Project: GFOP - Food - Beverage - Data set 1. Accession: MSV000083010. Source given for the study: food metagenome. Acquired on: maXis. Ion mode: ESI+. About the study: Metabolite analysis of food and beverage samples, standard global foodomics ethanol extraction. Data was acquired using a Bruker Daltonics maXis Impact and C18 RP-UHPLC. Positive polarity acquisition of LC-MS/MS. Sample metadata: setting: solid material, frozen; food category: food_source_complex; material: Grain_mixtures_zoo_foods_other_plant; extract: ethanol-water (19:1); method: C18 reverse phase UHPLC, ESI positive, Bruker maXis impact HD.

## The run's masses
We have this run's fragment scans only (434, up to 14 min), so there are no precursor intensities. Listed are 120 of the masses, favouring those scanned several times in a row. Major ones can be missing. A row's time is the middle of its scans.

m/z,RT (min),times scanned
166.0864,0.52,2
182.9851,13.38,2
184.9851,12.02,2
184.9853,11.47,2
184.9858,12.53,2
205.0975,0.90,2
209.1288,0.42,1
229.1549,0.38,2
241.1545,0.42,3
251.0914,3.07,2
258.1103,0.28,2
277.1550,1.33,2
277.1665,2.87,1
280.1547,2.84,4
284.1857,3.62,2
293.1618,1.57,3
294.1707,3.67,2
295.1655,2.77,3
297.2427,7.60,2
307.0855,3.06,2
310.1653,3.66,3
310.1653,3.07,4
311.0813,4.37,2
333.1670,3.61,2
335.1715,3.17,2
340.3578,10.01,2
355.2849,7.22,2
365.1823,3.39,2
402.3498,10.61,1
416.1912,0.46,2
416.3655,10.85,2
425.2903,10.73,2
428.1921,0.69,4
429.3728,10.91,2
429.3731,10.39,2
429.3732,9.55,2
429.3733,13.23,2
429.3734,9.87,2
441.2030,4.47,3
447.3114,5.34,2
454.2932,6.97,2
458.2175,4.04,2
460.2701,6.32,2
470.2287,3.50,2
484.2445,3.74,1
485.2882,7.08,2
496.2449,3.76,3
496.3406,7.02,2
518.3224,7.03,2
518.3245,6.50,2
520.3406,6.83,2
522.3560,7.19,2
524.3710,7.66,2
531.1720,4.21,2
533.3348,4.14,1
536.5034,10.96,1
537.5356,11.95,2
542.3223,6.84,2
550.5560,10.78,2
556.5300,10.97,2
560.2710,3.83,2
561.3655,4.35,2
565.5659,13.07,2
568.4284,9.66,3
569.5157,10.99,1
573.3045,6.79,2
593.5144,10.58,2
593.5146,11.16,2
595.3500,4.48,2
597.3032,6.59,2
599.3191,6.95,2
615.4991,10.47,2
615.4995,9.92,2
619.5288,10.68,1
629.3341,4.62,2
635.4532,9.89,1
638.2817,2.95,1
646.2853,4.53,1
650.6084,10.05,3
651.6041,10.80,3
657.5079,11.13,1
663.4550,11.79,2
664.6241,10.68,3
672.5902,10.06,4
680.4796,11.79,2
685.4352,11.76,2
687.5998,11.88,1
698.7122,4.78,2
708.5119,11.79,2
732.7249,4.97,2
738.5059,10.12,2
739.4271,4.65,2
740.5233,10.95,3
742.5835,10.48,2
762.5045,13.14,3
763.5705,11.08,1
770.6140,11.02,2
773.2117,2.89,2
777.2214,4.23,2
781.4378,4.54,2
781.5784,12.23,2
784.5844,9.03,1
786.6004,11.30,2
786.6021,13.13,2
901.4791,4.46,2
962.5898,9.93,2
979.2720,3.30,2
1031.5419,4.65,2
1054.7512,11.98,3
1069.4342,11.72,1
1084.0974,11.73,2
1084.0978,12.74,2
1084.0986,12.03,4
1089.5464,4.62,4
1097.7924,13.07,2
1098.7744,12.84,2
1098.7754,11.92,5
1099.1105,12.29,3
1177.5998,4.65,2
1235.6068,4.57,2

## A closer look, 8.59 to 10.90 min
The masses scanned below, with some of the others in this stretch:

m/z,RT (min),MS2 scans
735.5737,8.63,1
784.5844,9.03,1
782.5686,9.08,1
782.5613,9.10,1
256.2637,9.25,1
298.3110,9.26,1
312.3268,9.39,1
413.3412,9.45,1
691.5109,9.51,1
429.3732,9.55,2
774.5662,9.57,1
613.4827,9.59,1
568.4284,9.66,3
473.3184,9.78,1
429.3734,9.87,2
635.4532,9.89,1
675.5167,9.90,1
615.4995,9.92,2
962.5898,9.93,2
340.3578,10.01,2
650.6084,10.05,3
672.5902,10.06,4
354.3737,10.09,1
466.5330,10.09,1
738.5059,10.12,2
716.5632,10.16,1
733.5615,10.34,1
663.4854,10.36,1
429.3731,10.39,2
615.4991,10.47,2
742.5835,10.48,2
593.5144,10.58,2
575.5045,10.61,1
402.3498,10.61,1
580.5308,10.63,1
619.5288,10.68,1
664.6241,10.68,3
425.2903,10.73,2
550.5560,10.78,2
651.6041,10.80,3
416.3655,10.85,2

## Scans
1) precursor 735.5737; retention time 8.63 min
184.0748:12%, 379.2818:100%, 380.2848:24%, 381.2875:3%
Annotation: The ion is C42H80NaO8+. Estimated probability 0.95.
Peaks: 379.2818 = C21H40NaO4+

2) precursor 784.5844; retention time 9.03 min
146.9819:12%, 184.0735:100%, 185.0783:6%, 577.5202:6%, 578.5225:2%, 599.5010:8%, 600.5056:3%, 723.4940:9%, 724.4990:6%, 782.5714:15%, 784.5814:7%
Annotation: C44H83NO8P+; most likely C44H82NO8P as [M+H]+. No structure assigned. Estimated probability 0.98. Likely class: Glycerophospholipids.
Peaks: 184.0735 = C5H15NO4P+ | 577.5202 = C37H69O4+ | 784.5814 = C44H83NO8P+ precursor

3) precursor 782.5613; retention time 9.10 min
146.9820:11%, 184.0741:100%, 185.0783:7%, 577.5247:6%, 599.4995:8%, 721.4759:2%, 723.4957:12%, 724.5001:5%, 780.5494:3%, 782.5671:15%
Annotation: A weak lead: PC 36:5, C44H78NO8P, [M+H]+. What was isolated is the M+2 isotope of that ion. Estimated probability 0.66.

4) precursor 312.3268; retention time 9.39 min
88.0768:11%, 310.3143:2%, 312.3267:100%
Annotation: C20H42NO+; most likely C20H41NO as [M+H]+. No structure assigned. A better scan would help confirm this. Estimated probability 0.92.
Possible structures for C20H41NO [M+H]+ (probability): 7% N-hexadecylbutanamide, CCCCCCCCCCCCCCCCNC(=O)CCC | 4% N-hexadecyl-2-methylpropanamide, CCCCCCCCCCCCCCCCNC(=O)C(C)C | 89% not listed
Peaks: 88.0768 = C4H10NO+ | 312.3267 = C20H42NO+ precursor

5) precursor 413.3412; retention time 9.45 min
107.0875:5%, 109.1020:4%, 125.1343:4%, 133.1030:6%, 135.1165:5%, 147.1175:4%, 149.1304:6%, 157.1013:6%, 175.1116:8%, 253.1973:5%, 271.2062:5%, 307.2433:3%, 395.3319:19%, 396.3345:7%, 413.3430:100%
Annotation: C28H45O2+; most likely C28H44O2 as [M+H]+. No structure assigned. Estimated probability 0.84.
Possible structures for C28H44O2 [M+H]+ (probability): 14% 3beta-hydroxyergosta-8,24(28)-dien-7-one, C=C(CCC(C)C1CCC2C3=C(CCC21C)C1(C)CCC(O)CC1CC3=O)C(C)C | 4% CC(C)C(C)C=CC(C)C1CCC2C3=CC(=O)C4CC(O)CCC4(C)C3CCC21C | 82% not listed
Peaks: 109.1020 = C8H13+ | 135.1165 = C10H15+ | 147.1175 = C11H15+ | 157.1013 = C12H13+ | 175.1116 = C12H15O+ | 271.2062 = C19H27O+ loss of C9H18O | 395.3319 = C28H43O+ loss of H2O | 413.3430 = C28H45O2+ precursor

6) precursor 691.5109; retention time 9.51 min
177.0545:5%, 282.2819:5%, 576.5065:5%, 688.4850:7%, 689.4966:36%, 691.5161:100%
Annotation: Ion formula probably C39H72NaO8+. A better scan would help confirm this.

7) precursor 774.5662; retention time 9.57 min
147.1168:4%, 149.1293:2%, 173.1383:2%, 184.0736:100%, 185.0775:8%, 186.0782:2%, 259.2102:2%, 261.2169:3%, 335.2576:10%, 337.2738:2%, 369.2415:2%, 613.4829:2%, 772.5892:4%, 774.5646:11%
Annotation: C42H81NO9P+; most likely C42H80NO9P as [M+H]+. No structure assigned. A better scan would help confirm this. Estimated probability 0.88.
Peaks: 184.0736 = C5H15NO4P+ | 335.2576 = C21H35O3+ | 774.5646 = C42H81NO9P+ precursor

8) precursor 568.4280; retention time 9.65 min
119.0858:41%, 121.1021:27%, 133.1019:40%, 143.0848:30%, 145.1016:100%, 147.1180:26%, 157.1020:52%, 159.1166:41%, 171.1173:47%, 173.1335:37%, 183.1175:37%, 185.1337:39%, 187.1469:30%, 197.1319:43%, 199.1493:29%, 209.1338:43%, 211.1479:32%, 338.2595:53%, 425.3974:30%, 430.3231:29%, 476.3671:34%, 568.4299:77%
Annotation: Low-mass fragments fit 171.1173 C13H15+, 159.1166 C12H15+, 157.1020 C12H13+, 145.1016 C11H13+, 133.1019 C10H13+, 119.0858 C9H11+.

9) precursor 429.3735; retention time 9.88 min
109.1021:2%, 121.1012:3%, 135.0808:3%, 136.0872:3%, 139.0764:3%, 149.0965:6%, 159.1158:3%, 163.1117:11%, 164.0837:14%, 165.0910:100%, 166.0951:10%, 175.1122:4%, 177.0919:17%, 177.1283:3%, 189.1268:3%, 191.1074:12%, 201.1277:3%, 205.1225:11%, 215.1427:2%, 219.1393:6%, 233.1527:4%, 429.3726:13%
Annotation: C29H49O2+; most likely C29H48O2 as [M+H]+. No structure assigned. Estimated probability 0.74.
Peaks: 149.0965 = C10H13O+ | 163.1117 = C11H15O+ | 164.0837 = C10H12O2+• | 165.0910 = C10H13O2+ | 175.1122 = C12H15O+ | 177.0919 = C11H13O2+ | 191.1074 = C12H15O2+ | 205.1225 = C13H17O2+ | 429.3726 = C29H49O2+ precursor

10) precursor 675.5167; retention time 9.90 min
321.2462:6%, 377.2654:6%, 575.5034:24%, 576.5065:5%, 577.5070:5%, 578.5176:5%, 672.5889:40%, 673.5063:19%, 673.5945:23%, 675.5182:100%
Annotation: Likely inorganic or metal-containing ion. Estimated probability 0.65.

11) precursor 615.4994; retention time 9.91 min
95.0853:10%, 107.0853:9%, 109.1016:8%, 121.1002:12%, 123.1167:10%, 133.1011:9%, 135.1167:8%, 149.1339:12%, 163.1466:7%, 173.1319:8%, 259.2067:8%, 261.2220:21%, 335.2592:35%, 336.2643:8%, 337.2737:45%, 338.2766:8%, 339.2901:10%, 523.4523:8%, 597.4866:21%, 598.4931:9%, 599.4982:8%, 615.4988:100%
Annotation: The ion is C39H67O5+. Estimated probability 1.00.
Peaks: 95.0853 = C7H11+ | 107.0853 = C8H11+ | 109.1016 = C8H13+ | 123.1167 = C9H15+ | 133.1011 = C10H13+ | 135.1167 = C10H15+ | 173.1319 = C13H17+ | 259.2067 = C18H27O+ | 261.2220 = C18H29O+ | 335.2592 = C21H35O3+ | 337.2737 = C21H37O3+ | 339.2901 = C21H39O3+ | 523.4523 = C36H59O2+ loss of C3H8O3 | 597.4866 = C39H65O4+ loss of H2O | 615.4988 = C39H67O5+ precursor

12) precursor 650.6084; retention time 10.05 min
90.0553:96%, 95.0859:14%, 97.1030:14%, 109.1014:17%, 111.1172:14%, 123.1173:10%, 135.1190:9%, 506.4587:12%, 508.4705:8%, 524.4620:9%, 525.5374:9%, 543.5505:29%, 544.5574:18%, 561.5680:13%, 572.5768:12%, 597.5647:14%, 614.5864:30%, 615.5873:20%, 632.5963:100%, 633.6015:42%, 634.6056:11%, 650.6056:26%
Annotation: Ion formula probably C41H80NO4+. Estimated probability 0.54.
Peaks: 90.0553 = C3H8NO2+ | 95.0859 = C7H11+ | 109.1014 = C8H13+ | 111.1172 = C8H15+ | 123.1173 = C9H15+ | 506.4587 = C32H60NO3+ loss of C9H20O | 543.5505 = C38H71O+ loss of C3H9NO3 | 572.5768 = C39H74NO+ loss of C2H6O3 | 614.5864 = C41H76NO2+ loss of 2 H2O | 632.5963 = C41H78NO3+ loss of H2O | 650.6056 = C41H80NO4+ precursor

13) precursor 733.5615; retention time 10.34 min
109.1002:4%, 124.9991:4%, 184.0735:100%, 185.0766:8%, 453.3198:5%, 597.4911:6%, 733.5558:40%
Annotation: Probably PE 35:1, C40H78NO8P, as [M+H]+. What was isolated is the M+1 isotope of that ion. Estimated probability 0.88.

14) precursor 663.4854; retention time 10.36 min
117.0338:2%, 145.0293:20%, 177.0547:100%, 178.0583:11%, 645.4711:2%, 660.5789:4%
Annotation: C39H67O8+; most likely C39H66O8 as [M+H]+. No structure assigned. Estimated probability 0.99.
Possible structures for C39H66O8 [M+H]+ (probability): 46% COc1cc(C=CC(=O)OCCCCCCCCCCCCCCCCCCCCCCCCCC(=O)OCC(O)CO)ccc1O | 54% not listed
Peaks: 145.0293 = C9H5O2+ | 177.0547 = C10H9O3+

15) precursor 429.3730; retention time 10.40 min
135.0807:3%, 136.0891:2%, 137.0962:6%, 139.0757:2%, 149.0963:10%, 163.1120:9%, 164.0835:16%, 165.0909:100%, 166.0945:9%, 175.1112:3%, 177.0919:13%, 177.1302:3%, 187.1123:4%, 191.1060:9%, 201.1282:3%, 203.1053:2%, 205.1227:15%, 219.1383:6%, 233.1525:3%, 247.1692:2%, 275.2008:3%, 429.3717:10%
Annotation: C29H49O2+; most likely C29H48O2 as [M+H]+. No structure assigned. Estimated probability 0.74. Likely class: Prenol lipids.
Peaks: 137.0962 = C9H13O+ | 149.0963 = C10H13O+ | 163.1120 = C11H15O+ | 164.0835 = C10H12O2+• | 165.0909 = C10H13O2+ | 177.0919 = C11H13O2+ | 191.1060 = C12H15O2+ | 205.1227 = C13H17O2+ | 219.1383 = C14H19O2+ | 429.3717 = C29H49O2+ precursor

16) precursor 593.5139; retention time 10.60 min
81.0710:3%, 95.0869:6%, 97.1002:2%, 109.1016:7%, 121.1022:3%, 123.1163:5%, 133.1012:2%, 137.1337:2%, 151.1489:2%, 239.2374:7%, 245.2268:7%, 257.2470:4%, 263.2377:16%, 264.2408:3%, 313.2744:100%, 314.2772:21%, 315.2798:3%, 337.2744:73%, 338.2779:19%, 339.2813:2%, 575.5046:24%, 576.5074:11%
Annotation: Ion formula probably C37H69O5+.
Peaks: 109.1016 = C8H13+ | 123.1163 = C9H15+ | 239.2374 = C16H31O+ | 245.2268 = C18H29+ | 257.2470 = C16H33O2+ | 263.2377 = C18H31O+ | 313.2744 = C19H37O3+ | 337.2744 = C21H37O3+ | 575.5046 = C37H67O4+ loss of H2O

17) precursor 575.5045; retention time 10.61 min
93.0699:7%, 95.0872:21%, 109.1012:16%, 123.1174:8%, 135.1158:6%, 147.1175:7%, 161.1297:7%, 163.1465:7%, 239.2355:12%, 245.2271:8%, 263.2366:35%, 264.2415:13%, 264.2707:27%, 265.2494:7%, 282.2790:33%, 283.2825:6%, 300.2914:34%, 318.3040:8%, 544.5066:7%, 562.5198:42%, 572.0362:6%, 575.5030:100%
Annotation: Ion formula probably C37H67O4+. Much of the strong signal is not assigned to this ion.

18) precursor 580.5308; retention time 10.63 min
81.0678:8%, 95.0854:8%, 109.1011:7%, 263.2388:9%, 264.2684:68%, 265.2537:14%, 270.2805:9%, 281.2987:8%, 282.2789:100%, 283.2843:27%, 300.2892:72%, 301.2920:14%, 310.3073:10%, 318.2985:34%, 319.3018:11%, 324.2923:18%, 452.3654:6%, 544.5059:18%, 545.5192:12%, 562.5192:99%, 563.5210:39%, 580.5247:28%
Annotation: C36H70NO4+; most likely C36H69NO4 as [M+H]+. No structure assigned. Estimated probability 0.99.
Peaks: 95.0854 = C7H11+ | 109.1011 = C8H13+ | 264.2684 = C18H34N+ | 265.2537 = C18H33O+ | 270.2805 = C17H36NO+ | 282.2789 = C18H36NO+ | 300.2892 = C18H38NO2+ | 545.5192 = C36H67NO2+• | 562.5192 = C36H68NO3+ loss of H2O | 580.5247 = C36H70NO4+ precursor

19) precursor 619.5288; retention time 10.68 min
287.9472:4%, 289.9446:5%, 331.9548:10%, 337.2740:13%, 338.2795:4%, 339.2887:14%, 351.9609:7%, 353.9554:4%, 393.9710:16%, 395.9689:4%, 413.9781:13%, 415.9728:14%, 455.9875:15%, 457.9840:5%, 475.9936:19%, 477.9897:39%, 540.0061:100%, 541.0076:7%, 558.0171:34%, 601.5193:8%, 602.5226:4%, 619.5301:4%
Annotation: The ion is C39H71O5+. Much of the strong signal is not assigned to this ion.

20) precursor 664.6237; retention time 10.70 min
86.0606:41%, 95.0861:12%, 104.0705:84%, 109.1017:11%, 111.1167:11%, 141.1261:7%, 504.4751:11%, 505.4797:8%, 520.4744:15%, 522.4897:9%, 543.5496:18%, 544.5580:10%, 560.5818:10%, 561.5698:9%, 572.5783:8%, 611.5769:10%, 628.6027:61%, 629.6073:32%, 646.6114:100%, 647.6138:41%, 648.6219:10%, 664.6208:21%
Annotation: Ion formula probably C42H82NO4+. Estimated probability 0.89.
Peaks: 86.0606 = C4H8NO+ | 95.0861 = C7H11+ | 104.0705 = C4H10NO2+ | 109.1017 = C8H13+ | 111.1167 = C8H15+ | 520.4744 = C33H62NO3+ loss of C9H20O | 522.4897 = C33H64NO3+ loss of C9H18O | 543.5496 = C38H71O+ loss of C4H11NO3 | 572.5783 = C39H74NO+ loss of C3H8O3 | 611.5769 = C42H75O2+ loss of 2 H2O + NH3 | 628.6027 = C42H78NO2+ loss of 2 H2O | 664.6208 = C42H82NO4+ precursor

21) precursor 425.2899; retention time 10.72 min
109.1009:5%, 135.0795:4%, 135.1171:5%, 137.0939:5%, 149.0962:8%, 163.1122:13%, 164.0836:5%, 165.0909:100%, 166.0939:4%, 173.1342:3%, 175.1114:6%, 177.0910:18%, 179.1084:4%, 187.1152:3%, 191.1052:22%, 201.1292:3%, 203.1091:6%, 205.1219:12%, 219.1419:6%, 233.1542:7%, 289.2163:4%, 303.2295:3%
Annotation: Low-mass fragments fit 163.1122 C11H15O+, 149.0962 C10H13O+, 135.1171 C10H15+.

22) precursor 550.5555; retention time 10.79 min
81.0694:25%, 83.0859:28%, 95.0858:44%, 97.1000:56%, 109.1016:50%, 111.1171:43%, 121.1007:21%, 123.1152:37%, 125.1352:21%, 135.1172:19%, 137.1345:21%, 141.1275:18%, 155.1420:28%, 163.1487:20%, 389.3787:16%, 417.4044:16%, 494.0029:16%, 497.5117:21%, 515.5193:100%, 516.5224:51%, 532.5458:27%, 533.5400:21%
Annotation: Mass differences fit H2O to 532.5458, H2O + NH3 to 515.5193. Low-mass fragments fit 163.1487 C12H19+, 141.1275 C9H17O+, 135.1172 C10H15+, 121.1007 C9H13+, 111.1171 C8H15+, 109.1016 C8H13+, 95.0858 C7H11+, 83.0859 C6H11+, 81.0694 C6H9+.

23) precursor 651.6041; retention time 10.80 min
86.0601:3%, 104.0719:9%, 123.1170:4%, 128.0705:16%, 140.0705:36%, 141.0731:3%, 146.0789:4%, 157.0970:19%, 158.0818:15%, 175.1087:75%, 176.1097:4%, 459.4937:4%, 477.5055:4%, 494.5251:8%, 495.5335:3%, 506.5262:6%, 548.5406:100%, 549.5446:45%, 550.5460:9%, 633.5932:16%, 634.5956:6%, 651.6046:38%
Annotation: C40H79N2O4+; most likely C40H78N2O4 as [M+H]+. No structure assigned. Estimated probability 0.92.
Peaks: 123.1170 = C9H15+ | 128.0705 = C6H10NO2+ | 140.0705 = C7H10NO2+ | 157.0970 = C7H13N2O2+ | 158.0818 = C7H12NO3+ | 175.1087 = C7H15N2O3+ | 477.5055 = C33H65O+ loss of C7H14N2O3 | 548.5406 = C36H70NO2+ loss of C4H9NO2 | 633.5932 = C40H77N2O3+ loss of H2O | 651.6046 = C40H79N2O4+ precursor

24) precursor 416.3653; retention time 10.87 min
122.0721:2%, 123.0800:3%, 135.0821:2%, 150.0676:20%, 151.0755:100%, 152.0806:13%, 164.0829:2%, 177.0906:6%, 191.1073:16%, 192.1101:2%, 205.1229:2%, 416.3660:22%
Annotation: Ranked ion formulas (unconfirmed): C24H51NO2P+ 0.14.

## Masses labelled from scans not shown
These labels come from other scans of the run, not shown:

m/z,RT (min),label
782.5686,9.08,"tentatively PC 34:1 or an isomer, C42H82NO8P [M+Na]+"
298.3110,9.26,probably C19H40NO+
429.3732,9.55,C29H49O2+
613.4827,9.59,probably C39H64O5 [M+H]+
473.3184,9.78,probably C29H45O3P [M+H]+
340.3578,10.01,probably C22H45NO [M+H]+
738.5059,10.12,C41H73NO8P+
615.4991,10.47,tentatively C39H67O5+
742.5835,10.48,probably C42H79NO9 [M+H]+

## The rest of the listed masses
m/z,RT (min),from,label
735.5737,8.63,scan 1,C42H80NaO8+
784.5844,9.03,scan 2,probably C44H82NO8P [M+H]+
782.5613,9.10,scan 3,perhaps an isotope peak of C44H79NO8P+
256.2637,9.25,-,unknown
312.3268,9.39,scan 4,probably C20H41NO [M+H]+
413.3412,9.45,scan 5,probably C28H44O2 [M+H]+
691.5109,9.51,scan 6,tentatively C39H72NaO8+
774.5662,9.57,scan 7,probably C42H80NO9P [M+H]+
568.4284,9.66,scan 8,unknown
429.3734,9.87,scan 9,probably C29H48O2 [M+H]+
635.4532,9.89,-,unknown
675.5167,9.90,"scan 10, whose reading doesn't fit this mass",unknown
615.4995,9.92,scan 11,C39H67O5+
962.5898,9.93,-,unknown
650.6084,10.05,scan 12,tentatively C41H80NO4+
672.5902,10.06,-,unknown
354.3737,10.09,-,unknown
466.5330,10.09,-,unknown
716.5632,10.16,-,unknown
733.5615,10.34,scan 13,perhaps an isotope peak of C40H79NO8P+
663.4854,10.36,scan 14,probably C39H66O8 [M+H]+
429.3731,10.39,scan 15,probably C29H48O2 [M+H]+
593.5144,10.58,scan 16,tentatively C37H69O5+
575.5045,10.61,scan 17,tentatively C37H67O4+ (the spectrum may be mixed)
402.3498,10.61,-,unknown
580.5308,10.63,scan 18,probably C36H69NO4 [M+H]+
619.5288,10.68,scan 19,probably C39H71O5+ (the spectrum may be mixed)
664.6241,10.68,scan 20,tentatively C42H82NO4+
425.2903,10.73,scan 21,unknown
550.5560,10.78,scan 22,unknown
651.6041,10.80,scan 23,probably C40H78N2O4 [M+H]+
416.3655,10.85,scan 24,unknown